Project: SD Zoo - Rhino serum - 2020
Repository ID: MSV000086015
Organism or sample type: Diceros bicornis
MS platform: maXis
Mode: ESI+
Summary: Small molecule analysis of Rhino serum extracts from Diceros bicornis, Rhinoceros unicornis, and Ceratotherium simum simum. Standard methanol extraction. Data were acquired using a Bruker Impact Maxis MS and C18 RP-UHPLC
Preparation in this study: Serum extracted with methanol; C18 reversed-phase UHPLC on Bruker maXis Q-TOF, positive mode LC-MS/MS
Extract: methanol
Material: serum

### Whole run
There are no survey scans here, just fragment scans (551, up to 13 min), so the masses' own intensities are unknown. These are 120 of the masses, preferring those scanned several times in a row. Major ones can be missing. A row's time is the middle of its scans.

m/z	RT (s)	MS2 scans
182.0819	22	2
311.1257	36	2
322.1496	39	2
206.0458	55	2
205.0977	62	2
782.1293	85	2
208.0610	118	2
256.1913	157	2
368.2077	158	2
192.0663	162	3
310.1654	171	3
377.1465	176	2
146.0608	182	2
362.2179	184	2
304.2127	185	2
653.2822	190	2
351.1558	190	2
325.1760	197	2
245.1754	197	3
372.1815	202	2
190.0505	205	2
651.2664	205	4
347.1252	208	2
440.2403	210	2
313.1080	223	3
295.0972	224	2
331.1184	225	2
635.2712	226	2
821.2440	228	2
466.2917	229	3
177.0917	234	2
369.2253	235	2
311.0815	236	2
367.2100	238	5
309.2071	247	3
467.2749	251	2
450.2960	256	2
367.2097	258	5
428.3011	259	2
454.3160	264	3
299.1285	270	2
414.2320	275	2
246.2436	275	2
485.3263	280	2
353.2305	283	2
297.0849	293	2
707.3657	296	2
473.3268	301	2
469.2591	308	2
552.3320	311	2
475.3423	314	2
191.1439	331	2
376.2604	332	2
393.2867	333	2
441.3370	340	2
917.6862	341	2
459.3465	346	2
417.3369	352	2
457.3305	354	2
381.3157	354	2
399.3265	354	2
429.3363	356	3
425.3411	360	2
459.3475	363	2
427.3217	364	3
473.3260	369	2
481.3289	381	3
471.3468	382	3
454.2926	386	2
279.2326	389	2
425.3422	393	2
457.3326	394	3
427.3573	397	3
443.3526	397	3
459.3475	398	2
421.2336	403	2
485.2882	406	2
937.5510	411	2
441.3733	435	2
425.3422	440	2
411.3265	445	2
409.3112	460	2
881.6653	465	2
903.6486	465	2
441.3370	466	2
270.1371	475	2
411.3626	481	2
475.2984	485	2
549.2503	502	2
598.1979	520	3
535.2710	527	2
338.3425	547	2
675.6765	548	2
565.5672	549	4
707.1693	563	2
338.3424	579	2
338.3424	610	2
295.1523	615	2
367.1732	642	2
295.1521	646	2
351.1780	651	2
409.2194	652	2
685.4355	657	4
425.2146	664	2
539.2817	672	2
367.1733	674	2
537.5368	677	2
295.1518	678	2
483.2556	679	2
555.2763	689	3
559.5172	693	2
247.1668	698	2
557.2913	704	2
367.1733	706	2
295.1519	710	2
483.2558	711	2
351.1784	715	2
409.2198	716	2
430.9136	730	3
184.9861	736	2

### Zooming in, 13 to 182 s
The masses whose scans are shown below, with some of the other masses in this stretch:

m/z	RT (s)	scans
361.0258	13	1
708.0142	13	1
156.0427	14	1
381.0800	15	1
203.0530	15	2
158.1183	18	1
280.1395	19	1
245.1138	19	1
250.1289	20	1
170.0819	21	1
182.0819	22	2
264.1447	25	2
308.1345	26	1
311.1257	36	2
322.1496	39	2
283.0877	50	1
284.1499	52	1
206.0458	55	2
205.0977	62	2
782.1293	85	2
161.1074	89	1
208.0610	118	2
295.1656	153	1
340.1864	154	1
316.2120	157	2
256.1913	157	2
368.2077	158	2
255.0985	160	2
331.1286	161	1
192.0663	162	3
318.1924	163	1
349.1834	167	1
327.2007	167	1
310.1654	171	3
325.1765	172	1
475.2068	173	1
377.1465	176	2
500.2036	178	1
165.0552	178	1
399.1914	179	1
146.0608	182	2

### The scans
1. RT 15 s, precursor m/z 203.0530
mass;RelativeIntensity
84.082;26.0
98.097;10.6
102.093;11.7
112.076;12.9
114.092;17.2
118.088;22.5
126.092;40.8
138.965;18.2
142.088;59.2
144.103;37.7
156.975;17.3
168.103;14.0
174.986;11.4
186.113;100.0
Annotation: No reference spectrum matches. No confident formula.

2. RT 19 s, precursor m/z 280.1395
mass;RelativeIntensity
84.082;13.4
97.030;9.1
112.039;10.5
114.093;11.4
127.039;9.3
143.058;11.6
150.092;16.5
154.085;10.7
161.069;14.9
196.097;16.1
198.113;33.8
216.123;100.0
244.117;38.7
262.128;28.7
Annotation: C11H22NO7+; most likely C11H21NO7 as [M+H]+. No structure assigned. Likely class: Carboxylic acids and derivatives.
Candidates for C11H21NO7 [M+H]+, with the chance of each: CC(C)C(NCC(=O)C(O)C(O)C(O)CO)C(=O)O 0.22; N-(1-Deoxy-1-fructosyl)valine, CC(C)C(NCC1(O)OC(CO)C(O)C1O)C(=O)O 0.20; N-(1-deoxy-fructopyranos-1-yl)-valine betaine, CC(C)C(NCC1(O)OCC(O)C(O)C1O)C(=O)O 0.19; CC(C)C(NC(C=O)C(O)C(O)C(O)CO)C(=O)O 0.08; something else 0.31
Annotated peaks: 216.123 = C10H18NO4+ (CH2O2 + H2O lost); 198.113 = C10H16NO3+; 196.097 = C10H14NO3+; 150.092 = C9H12NO+; 127.039 = C6H7O3+; 114.093 = C6H12NO+; 84.082 = C5H10N+

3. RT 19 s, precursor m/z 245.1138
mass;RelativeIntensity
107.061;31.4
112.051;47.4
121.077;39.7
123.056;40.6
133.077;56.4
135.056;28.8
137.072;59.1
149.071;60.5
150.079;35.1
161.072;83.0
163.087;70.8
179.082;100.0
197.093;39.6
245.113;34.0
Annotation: C10H17N2O5+; most likely C10H16N2O5 as [M+H]+. No structure assigned. Likely class: Diazines.
Candidates for C10H16N2O5 [M+H]+, with the chance of each: OCC(O)Cc1cnc(C(O)C(O)CO)cn1 0.14; 1-[6-(2,3-dihydroxypropyl)pyrazin-2-yl]propane-1,2,3-triol, OCC(O)Cc1cncc(C(O)C(O)CO)n1 0.09; 1-[6-(3,3-dihydroxypropyl)pyrazin-2-yl]propane-1,2,3-triol, OCC(O)C(O)c1cncc(CCC(O)O)n1 0.04; something else 0.73
Annotated peaks: 245.113 = C10H17N2O5+ precursor; 197.093 = C9H13N2O3+ (CH4O2 lost); 179.082 = C9H11N2O2+; 163.087 = C9H11N2O+; 161.072 = C9H9N2O+; 150.079 = C8H10N2O+•; 149.071 = C8H9N2O+; 137.072 = C7H9N2O+; 135.056 = C7H7N2O+; 133.077 = C8H9N2+; 123.056 = C6H7N2O+; 121.077 = C7H9N2+; 107.061 = C6H7N2+

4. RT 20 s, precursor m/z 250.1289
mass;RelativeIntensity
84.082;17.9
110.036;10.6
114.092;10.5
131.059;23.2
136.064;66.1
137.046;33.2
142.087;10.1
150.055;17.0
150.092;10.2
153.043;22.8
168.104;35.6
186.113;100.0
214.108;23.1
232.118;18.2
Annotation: C10H20NO6+; most likely C10H19NO6 as [M+H]+. No structure assigned.
Annotated peaks: 214.108 = C10H16NO4+ (2 H2O lost); 186.113 = C9H16NO3+ (CH2O2 + H2O lost); 168.104 = C9H14NO2+; 153.043 = C7H7NO3+•; 150.092 = C9H12NO+; 150.055 = C8H8NO2+; 142.087 = C7H12NO2+; 114.092 = C6H12NO+

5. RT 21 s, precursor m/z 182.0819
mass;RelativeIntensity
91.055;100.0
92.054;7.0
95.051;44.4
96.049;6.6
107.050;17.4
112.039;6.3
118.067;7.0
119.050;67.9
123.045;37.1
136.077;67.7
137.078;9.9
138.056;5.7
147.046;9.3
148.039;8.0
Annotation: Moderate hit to Tyrosine, NC(Cc1ccc(O)cc1)C(=O)O; C9H11NO3 as [M+H]+. The formula is firmer than the structure. The spectrum does not separate it from 3-Hydroxyphenylalanine (NC(Cc1cccc(O)c1)C(=O)O). Compound class: Carboxylic acids and derivatives.
Annotated peaks: 147.046 = C9H7O2+ (H2O + NH3 lost); 136.077 = C8H10NO+ (CH2O2 lost); 123.045 = C7H7O2+ (C2H5NO lost); 119.050 = C8H7O+ (CH5NO2 lost); 107.050 = C7H7O+ (C2H5NO2 lost); 95.051 = C6H7O+ (C3H5NO2 lost); 91.055 = C7H7+ (C2H5NO3 lost)

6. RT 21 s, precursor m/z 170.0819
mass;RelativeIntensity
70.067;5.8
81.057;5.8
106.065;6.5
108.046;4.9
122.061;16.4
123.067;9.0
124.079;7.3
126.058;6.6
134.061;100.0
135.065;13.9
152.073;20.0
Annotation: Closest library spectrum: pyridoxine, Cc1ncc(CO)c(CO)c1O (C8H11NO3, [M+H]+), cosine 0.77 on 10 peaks; too weak to name it. Formula candidates: C8H12NO3+, score 0.88. Top candidate: [M+H]+ of C8H11NO3. Under C8H12NO3+: assigned product ions: 134.061 C8H8NO+, 122.061 C7H8NO+, 108.046 C6H6NO+, 106.065 C7H8N+, 70.067 C4H8N+. Mass differences fit H2O to 152.073, 2 H2O to 134.061.

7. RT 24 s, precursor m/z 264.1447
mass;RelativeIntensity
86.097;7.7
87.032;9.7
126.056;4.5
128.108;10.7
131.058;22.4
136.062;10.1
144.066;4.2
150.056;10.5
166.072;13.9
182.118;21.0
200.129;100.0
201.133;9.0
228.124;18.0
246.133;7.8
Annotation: C11H22NO6+; most likely C11H21NO6 as [M+H]+. No structure assigned. Likely class: Carboxylic acids and derivatives.
Candidates for C11H21NO6 [M+H]+, with the chance of each: CC(C)CC(NCC(=O)C(O)C(O)CO)C(=O)O 0.19; CC(C)CC(NCC1(O)OCC(O)C1O)C(=O)O (in silico) 0.16; something else 0.65
Annotated peaks: 228.124 = C11H18NO4+ (2 H2O lost); 200.129 = C10H18NO3+ (CH2O2 + H2O lost); 182.118 = C10H16NO2+; 166.072 = C5H12NO5+ (C6H10O lost); 150.056 = C8H8NO2+; 144.066 = C6H10NO3+; 136.062 = C4H10NO4+; 128.108 = C7H14NO+; 126.056 = C6H8NO2+; 86.097 = C5H12N+

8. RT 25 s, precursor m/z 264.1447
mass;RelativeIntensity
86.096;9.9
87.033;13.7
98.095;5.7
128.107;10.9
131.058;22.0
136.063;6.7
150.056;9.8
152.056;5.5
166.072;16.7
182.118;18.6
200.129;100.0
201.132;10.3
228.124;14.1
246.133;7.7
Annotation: C11H22NO6+; most likely C11H21NO6 as [M+H]+. No structure assigned. Likely class: Carboxylic acids and derivatives.
Candidates for C11H21NO6 [M+H]+, with the chance of each: CC(C)CC(NCC(=O)C(O)C(O)CO)C(=O)O 0.19; CC(C)CC(NCC1(O)OCC(O)C1O)C(=O)O (in silico) 0.16; something else 0.65
Annotated peaks: 228.124 = C11H18NO4+ (2 H2O lost); 200.129 = C10H18NO3+ (CH2O2 + H2O lost); 182.118 = C10H16NO2+; 166.072 = C5H12NO5+ (C6H10O lost); 152.056 = C4H10NO5+; 150.056 = C8H8NO2+; 128.107 = C7H14NO+; 86.096 = C5H12N+

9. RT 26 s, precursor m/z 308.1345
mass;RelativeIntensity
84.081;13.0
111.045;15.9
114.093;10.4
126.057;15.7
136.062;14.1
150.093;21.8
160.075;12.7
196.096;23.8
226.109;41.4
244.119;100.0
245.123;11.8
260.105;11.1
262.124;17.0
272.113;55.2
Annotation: The ion is C12H22NO8+.
Annotated peaks: 244.119 = C11H18NO5+ (CH2O2 + H2O lost); 226.109 = C11H16NO4+; 150.093 = C9H12NO+; 114.093 = C6H12NO+; 111.045 = C6H7O2+; 84.081 = C5H10N+

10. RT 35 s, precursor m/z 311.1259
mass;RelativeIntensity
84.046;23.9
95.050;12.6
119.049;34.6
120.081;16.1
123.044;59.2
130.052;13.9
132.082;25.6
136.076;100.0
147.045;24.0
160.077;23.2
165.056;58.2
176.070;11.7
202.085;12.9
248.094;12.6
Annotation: Likely Glutamyltyrosine, NC(CCC(=O)NC(Cc1ccc(O)cc1)C(=O)O)C(=O)O (C14H18N2O6, [M+H]+). Likely class: Carboxylic acids and derivatives.
Candidates for C14H18N2O6 [M+H]+, with the chance of each: Glutamyltyrosine, NC(CCC(=O)NC(Cc1ccc(O)cc1)C(=O)O)C(=O)O 0.70; tyrosylglutamic acid, NC(Cc1ccc(O)cc1)C(=O)NC(CCC(=O)O)C(=O)O 0.03; something else 0.27
Annotated peaks: 248.094 = C13H14NO4+ (CH5NO2 lost); 165.056 = C9H9O3+ (piece *C(Cc1ccc(O)cc1)C(=O)O); 160.077 = C10H10NO+; 147.045 = C9H7O2+; 136.076 = C8H10NO+ tyrosine immonium; 132.082 = C9H10N+; 123.044 = C7H7O2+; 120.081 = C8H10N+ phenylalanine immonium; 119.049 = C8H7O+; 95.050 = C6H7O+ (piece *c1ccc(O)cc1)

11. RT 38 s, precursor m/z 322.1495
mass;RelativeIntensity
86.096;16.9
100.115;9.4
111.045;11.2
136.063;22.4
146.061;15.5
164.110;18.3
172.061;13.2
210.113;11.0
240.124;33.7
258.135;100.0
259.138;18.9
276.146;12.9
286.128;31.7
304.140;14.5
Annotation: C13H24NO8+; most likely C13H23NO8 as [M+H]+. No structure assigned. Likely class: Carboxylic acids and derivatives.
Annotated peaks: 304.140 = C13H22NO7+ (H2O lost); 276.146 = C12H22NO6+ (CH2O2 lost); 258.135 = C12H20NO5+ (CH2O2 + H2O lost); 240.124 = C12H18NO4+; 172.061 = C7H10NO4+; 146.061 = C9H8NO+; 111.045 = C6H7O2+; 86.096 = C5H12N+

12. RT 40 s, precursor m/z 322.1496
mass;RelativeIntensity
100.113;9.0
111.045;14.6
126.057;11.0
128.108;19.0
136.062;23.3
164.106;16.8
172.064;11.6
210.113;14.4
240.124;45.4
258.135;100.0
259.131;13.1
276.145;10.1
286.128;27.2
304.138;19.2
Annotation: C13H24NO8+; most likely C13H23NO8 as [M+H]+. No structure assigned. Likely class: Carboxylic acids and derivatives.
Annotated peaks: 276.145 = C12H22NO6+ (CH2O2 lost); 258.135 = C12H20NO5+ (CH2O2 + H2O lost); 240.124 = C12H18NO4+; 210.113 = C11H16NO3+; 136.062 = C4H10NO4+; 128.108 = C7H14NO+; 111.045 = C6H7O2+; 100.113 = C6H14N+

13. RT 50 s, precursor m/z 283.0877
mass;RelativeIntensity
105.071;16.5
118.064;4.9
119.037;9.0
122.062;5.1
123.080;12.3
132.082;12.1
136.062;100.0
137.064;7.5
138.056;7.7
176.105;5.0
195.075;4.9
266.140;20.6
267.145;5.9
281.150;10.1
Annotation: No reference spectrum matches. No confident formula. By mass alone: 138.056 C7H8NO2+, 132.082 C9H10N+, 105.071 C8H9+.

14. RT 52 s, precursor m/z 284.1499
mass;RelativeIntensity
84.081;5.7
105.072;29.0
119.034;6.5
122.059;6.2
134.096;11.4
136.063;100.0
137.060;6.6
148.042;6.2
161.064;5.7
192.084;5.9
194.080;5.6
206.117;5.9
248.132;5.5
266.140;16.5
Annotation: Ion formula probably C14H22NO5+. This spectrum alone may not be enough to confirm it. Much of the strong signal is not assigned to this ion.

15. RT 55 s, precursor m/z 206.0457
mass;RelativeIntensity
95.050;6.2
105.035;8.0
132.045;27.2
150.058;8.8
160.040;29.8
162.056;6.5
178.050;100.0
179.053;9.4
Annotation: Formula C10H7NO4, ion [M+H]+. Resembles xanthurenic acid (c1ccc2c(=O)cc(C(=O)O)[nH]c2c1O) but not peak for peak; possibly an isomer. Class: Quinolines and derivatives.
Annotated peaks: 178.050 = C9H8NO3+ (CO lost); 160.040 = C9H6NO2+ (CH2O2 lost); 132.045 = C8H6NO+ (C2H2O3 lost)

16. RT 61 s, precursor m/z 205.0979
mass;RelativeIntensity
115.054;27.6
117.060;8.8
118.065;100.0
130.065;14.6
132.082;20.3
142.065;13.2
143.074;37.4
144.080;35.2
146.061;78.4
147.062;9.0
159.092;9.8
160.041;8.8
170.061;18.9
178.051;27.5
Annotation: [M+H]+, C11H12N2O2, NC(Cc1c[nH]c2ccccc12)C(=O)O, Tryptophan [level 2]. (Organoheterocyclic compounds / Indoles and derivatives).
Annotated peaks: 170.061 = C11H8NO+ (H2O + NH3 lost); 159.092 = C10H11N2+ tryptophan immonium; 146.061 = C9H8NO+ (C2H5NO lost); 143.074 = C10H9N+•; 142.065 = C10H8N+ (CH5NO2 lost); 132.082 = C9H10N+ (piece *Cc1c[nH]c2ccccc12); 130.065 = C9H8N+ indolylmethyl (quinolinium); 118.065 = C8H8N+ (piece *c1c[nH]c2ccccc12); 115.054 = C9H7+ (C2H6N2O2 lost)

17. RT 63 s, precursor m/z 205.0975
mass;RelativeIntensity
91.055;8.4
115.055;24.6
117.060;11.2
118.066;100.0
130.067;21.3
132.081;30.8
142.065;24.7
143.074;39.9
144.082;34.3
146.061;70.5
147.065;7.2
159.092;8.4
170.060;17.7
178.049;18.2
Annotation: [M+H]+, C11H12N2O2, NC(Cc1c[nH]c2ccccc12)C(=O)O, Tryptophan [level 2]. Compound class: Organoheterocyclic compounds / Indoles and derivatives.
Annotated peaks: 170.060 = C11H8NO+ (H2O + NH3 lost); 159.092 = C10H11N2+ tryptophan immonium; 146.061 = C9H8NO+ (C2H5NO lost); 144.082 = C10H10N+ (CH3NO2 lost); 143.074 = C10H9N+•; 132.081 = C9H10N+ (piece *Cc1c[nH]c2ccccc12); 130.067 = C9H8N+ indolylmethyl (quinolinium); 118.066 = C8H8N+ (piece *c1c[nH]c2ccccc12); 115.055 = C9H7+ (C2H6N2O2 lost); 91.055 = C7H7+

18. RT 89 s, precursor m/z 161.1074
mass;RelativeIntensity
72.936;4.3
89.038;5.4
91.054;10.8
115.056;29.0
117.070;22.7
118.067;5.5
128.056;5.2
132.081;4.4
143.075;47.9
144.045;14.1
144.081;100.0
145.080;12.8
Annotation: The ion is C10H13N2+. This ion alone may not settle the call.
Annotated peaks: 144.081 = C10H10N+ (NH3 lost); 132.081 = C9H10N+ (CH3N lost); 117.070 = C9H9+ (CH4N2 lost); 91.054 = C7H7+ (C3H6N2 lost)

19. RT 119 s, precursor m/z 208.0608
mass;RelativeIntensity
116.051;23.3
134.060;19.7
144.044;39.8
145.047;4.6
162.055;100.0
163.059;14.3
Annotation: C10H10NO4+; most likely C10H9NO4 as [M+H]+. No structure assigned. Likely class: Indoles and derivatives.
Candidates for C10H9NO4 [M+H]+, with the chance of each: 2-(7-hydroxy-2-oxo-1,3-dihydroindol-3-yl)acetic acid, O=C(O)CC1C(=O)Nc2c(O)cccc21 0.14; 2-(6-hydroxy-2-oxo-1,3-dihydroindol-3-yl)acetic acid, O=C(O)CC1C(=O)Nc2cc(O)ccc21 0.05; 2-(5-hydroxy-2-oxo-1,3-dihydroindol-3-yl)acetic acid, O=C(O)CC1C(=O)Nc2ccc(O)cc21 (in silico) 0.03; something else 0.78
Annotated peaks: 162.055 = C9H8NO2+ (CH2O2 lost); 144.044 = C9H6NO+ (CH2O2 + H2O lost); 134.060 = C8H8NO+ (C2H2O3 lost); 116.051 = C8H6N+ (C2H4O4 lost)

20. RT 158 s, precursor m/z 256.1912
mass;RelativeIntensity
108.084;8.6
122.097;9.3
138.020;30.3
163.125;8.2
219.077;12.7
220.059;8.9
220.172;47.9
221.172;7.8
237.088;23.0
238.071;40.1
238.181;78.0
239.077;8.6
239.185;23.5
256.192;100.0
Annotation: C14H26NO3+; most likely C14H25NO3 as [M+H]+. No structure assigned.

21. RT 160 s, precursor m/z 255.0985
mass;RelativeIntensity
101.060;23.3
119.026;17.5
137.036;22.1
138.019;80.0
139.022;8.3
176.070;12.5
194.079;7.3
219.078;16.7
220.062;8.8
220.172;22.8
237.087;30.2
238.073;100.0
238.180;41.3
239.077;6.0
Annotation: The ion is C11H15N2O5+.
Annotated peaks: 238.073 = C11H12NO5+ (NH3 lost); 220.062 = C11H10NO4+ (H2O + NH3 lost); 219.078 = C11H11N2O3+ (2 H2O lost); 138.019 = C6H4NO3+; 137.036 = C6H5N2O2+; 101.060 = C5H9O2+

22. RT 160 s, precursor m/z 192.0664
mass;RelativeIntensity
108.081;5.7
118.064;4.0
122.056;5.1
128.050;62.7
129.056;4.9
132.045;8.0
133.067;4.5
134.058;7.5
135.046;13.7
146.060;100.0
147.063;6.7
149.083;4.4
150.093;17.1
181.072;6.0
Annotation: C10H10NO3+; most likely C10H9NO3 as [M+H]+. No structure assigned.
Candidates for C10H9NO3 [M+H]+, with the chance of each: (2-oxo-2,3-dihydro-1H-indol-3-yl)acetic acid, O=C(O)CC1C(O)=Nc2ccccc21 0.22; 3-oxo-2,4-dihydro-1H-quinoline-2-carboxylic acid, O=C(O)C1Nc2ccccc2CC1=O 0.06; 2-oxo-1,2,3,4-tetrahydroquinoline-4-carboxylic acid, O=C(O)C1CC(O)=Nc2ccccc21 0.03; 5-hydroxyindole-3-acetic acid, O=C(O)Cc1c[nH]c2ccc(O)cc12 0.03; something else 0.66
Annotated peaks: 146.060 = C9H8NO+ (CH2O2 lost); 135.046 = C8H7O2+ (C2H3NO lost); 132.045 = C8H6NO+ (C2H4O2 lost); 128.050 = C9H6N+ (CH2O2 + H2O lost); 108.081 = C7H10N+ (C3O3 lost)

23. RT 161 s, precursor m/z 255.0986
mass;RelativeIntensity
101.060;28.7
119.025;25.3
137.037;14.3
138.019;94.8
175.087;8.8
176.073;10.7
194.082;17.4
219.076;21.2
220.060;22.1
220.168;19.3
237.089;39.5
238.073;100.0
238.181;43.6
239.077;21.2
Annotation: The ion is C11H15N2O5+.
Annotated peaks: 238.073 = C11H12NO5+ (NH3 lost); 237.089 = C11H13N2O4+ (H2O lost); 194.082 = C10H12NO3+ (CH3NO2 lost); 176.073 = C10H10NO2+ (CH5NO3 lost); 175.087 = C10H11N2O+ (CH4O4 lost); 138.019 = C6H4NO3+; 101.060 = C5H9O2+

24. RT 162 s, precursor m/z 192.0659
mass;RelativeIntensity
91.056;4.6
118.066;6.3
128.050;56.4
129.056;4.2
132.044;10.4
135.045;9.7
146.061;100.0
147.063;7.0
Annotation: Putatively (2-oxo-2,3-dihydro-1H-indol-3-yl)acetic acid (C10H9NO3, [M+H]+): O=C(O)CC1C(O)=Nc2ccccc21 Could also be 2-oxo-1,2,3,4-tetrahydroquinoline-4-carboxylic acid (O=C1CC(C(=O)O)c2ccccc2N1). Class: Organoheterocyclic compounds / Indoles and derivatives.
Annotated peaks: 146.061 = C9H8NO+ (CH2O2 lost); 132.044 = C8H6NO+ (C2H4O2 lost); 128.050 = C9H6N+ (CH2O2 + H2O lost); 118.066 = C8H8N+ (C2H2O3 lost)

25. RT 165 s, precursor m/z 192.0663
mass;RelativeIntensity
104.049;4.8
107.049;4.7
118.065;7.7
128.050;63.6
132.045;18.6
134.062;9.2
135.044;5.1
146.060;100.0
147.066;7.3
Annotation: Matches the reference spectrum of (2-oxo-2,3-dihydro-1H-indol-3-yl)acetic acid. Formula C10H9NO3, ion [M+H]+, structure O=C(O)CC1C(O)=Nc2ccccc21. The spectrum does not separate it from 2-oxo-1,2,3,4-tetrahydroquinoline-4-carboxylic acid (O=C1CC(C(=O)O)c2ccccc2N1). Belongs to Organoheterocyclic compounds > Indoles and derivatives.
Annotated peaks: 146.060 = C9H8NO+ (CH2O2 lost); 132.045 = C8H6NO+ (C2H4O2 lost); 128.050 = C9H6N+ (CH2O2 + H2O lost); 118.065 = C8H8N+ (C2H2O3 lost); 104.049 = C7H6N+ (C3H4O3 lost)

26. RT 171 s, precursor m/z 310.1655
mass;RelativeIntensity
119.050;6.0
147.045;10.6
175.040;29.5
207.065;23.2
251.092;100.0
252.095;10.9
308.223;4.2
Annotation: Level 2: Sinapine | C16H24NO5 | [M]+ | COc1cc(C=CC(=O)OCC[N+](C)(C)C)cc(OC)c1O. (Cinnamic acids and derivatives).
Annotated peaks: 251.092 = C13H15O5+ (piece *CCOC(=O)C=Cc1cc(OC)c(O)c(OC)c1); 207.065 = C11H11O4+ (piece *C(=O)C=Cc1cc(OC)c(O)c(OC)c1); 147.045 = C9H7O2+ coumaroyl acylium; 119.050 = C8H7O+

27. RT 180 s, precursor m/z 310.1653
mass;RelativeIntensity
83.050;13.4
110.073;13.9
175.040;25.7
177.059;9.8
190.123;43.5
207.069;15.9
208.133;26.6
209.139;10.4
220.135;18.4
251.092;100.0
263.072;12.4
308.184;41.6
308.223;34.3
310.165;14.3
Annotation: Ion formula probably C16H24NO5+. Likely class: Cinnamic acids and derivatives.
Annotated peaks: 310.165 = C16H24NO5+ precursor; 251.092 = C13H15O5+ (C3H9N lost); 220.135 = C13H18NO2+ (C3H6O3 lost); 190.123 = C12H16NO+; 83.050 = C5H7O+

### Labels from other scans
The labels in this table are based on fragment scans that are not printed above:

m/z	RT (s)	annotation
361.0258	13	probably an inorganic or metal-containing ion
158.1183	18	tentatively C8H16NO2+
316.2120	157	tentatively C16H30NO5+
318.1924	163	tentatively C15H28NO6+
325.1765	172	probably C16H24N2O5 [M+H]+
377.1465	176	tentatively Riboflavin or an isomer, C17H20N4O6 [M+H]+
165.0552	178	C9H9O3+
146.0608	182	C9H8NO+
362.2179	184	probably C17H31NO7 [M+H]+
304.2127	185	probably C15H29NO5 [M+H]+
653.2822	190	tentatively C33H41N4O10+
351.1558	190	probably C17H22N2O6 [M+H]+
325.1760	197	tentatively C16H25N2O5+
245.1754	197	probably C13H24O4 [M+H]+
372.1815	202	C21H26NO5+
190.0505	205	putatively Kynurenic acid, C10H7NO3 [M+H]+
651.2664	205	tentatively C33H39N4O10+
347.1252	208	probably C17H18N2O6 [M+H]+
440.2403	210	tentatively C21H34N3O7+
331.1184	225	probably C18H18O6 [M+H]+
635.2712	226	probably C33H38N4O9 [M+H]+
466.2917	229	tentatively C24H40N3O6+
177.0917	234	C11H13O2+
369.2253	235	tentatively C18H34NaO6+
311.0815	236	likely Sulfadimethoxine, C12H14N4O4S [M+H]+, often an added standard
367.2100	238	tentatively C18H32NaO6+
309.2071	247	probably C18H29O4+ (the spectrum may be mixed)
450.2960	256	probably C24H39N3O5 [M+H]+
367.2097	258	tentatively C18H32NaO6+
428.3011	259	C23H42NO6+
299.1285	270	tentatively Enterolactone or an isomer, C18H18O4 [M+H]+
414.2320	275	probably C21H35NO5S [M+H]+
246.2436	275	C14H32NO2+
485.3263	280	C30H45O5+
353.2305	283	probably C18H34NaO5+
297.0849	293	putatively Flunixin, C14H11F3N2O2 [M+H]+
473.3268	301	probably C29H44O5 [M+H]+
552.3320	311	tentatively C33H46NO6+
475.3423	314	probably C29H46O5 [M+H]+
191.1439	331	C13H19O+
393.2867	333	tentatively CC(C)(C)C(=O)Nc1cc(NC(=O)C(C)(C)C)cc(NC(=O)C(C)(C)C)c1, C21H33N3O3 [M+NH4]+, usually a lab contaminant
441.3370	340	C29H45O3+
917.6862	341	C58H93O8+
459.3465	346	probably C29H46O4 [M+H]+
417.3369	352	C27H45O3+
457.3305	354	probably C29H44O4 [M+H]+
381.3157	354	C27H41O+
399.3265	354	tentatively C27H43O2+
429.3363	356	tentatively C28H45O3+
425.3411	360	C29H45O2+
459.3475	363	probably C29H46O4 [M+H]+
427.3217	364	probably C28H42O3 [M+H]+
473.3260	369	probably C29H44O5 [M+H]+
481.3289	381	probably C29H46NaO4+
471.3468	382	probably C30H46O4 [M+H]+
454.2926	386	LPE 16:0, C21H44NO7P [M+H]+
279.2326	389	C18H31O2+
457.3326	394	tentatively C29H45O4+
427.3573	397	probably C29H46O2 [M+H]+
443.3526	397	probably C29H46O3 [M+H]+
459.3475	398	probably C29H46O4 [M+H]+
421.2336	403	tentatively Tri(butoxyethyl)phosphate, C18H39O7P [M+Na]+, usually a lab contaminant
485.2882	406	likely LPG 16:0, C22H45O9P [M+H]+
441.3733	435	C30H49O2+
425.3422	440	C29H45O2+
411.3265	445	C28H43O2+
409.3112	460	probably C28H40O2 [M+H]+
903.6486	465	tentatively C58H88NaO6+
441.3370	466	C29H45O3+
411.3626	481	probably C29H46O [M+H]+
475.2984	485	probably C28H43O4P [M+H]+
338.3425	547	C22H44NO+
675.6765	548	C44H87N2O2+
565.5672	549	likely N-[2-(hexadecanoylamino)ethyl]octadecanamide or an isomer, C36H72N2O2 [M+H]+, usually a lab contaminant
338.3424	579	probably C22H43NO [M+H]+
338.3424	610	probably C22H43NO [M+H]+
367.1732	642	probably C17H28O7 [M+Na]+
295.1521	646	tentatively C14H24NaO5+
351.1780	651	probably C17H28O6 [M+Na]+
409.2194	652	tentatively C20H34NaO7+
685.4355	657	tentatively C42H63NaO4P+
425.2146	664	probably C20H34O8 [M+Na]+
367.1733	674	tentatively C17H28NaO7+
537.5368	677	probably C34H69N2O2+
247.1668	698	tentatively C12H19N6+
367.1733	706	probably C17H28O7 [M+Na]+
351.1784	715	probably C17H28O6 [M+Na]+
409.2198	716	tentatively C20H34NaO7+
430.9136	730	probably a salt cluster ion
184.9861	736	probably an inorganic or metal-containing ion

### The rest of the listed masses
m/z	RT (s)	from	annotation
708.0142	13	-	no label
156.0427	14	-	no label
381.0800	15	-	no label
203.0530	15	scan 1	no label
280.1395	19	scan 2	probably C11H21NO7 [M+H]+
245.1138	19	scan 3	probably C10H16N2O5 [M+H]+
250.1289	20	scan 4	probably C10H19NO6 [M+H]+
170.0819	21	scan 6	no label
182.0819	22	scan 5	tentatively Tyrosine or an isomer, C9H11NO3 [M+H]+
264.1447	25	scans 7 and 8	probably C11H21NO6 [M+H]+
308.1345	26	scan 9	C12H22NO8+
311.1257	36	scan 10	likely Glutamyltyrosine, C14H18N2O6 [M+H]+
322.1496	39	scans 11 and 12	probably C13H23NO8 [M+H]+
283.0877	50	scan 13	no label
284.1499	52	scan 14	tentatively C14H22NO5+ (the spectrum may be mixed)
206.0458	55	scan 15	tentatively xanthurenic acid or an isomer, C10H7NO4 [M+H]+
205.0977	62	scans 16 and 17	putatively Tryptophan, C11H12N2O2 [M+H]+
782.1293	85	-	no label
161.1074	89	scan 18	probably C10H13N2+
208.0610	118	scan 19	probably C10H9NO4 [M+H]+
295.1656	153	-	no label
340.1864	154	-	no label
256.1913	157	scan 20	probably C14H25NO3 [M+H]+
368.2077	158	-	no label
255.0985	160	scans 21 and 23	C11H15N2O5+
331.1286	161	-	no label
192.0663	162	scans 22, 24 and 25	putatively (2-oxo-2,3-dihydro-1H-indol-3-yl)acetic acid or an isomer, C10H9NO3 [M+H]+
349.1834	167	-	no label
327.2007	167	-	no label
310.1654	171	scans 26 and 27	putatively Sinapine, C16H24NO5 [M]+
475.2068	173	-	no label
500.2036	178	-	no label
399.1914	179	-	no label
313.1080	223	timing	probably [M+H-H2O]+ of the molecule that gives 331.1184 (C18H18O6)
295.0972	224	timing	probably [M+H-2H2O]+ of the molecule that gives 331.1184 (C18H18O6)
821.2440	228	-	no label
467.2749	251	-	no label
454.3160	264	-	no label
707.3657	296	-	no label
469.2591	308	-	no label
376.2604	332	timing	probably [M+H]+ of the molecule that gives 393.2867 (C21H33N3O3), usually a lab contaminant
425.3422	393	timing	probably [M+H-H2O]+ of the molecule that gives 443.3526 (C29H46O3)
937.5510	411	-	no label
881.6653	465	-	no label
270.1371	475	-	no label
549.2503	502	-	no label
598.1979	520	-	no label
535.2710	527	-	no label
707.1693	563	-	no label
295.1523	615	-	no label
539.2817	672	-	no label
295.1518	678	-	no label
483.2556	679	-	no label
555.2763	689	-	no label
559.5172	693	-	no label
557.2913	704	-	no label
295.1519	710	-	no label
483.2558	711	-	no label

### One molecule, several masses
- At 225 s, 3 masses probably come from one molecule, C18H18O6: 331.1184 [M+H]+, 313.1080 [M+H-H2O]+ and 295.0972 [M+H-2H2O]+.
- At 333 s, 2 masses probably come from one molecule, tentatively CC(C)(C)C(=O)Nc1cc(NC(=O)C(C)(C)C)cc(NC(=O)C(C)(C)C)c1 (C21H33N3O3), usually a lab contaminant: 393.2867 [M+NH4]+ and 376.2604 [M+H]+.
- At 397 s, 2 masses probably come from one molecule, C29H46O3: 443.3526 [M+H]+ and 425.3422 [M+H-H2O]+.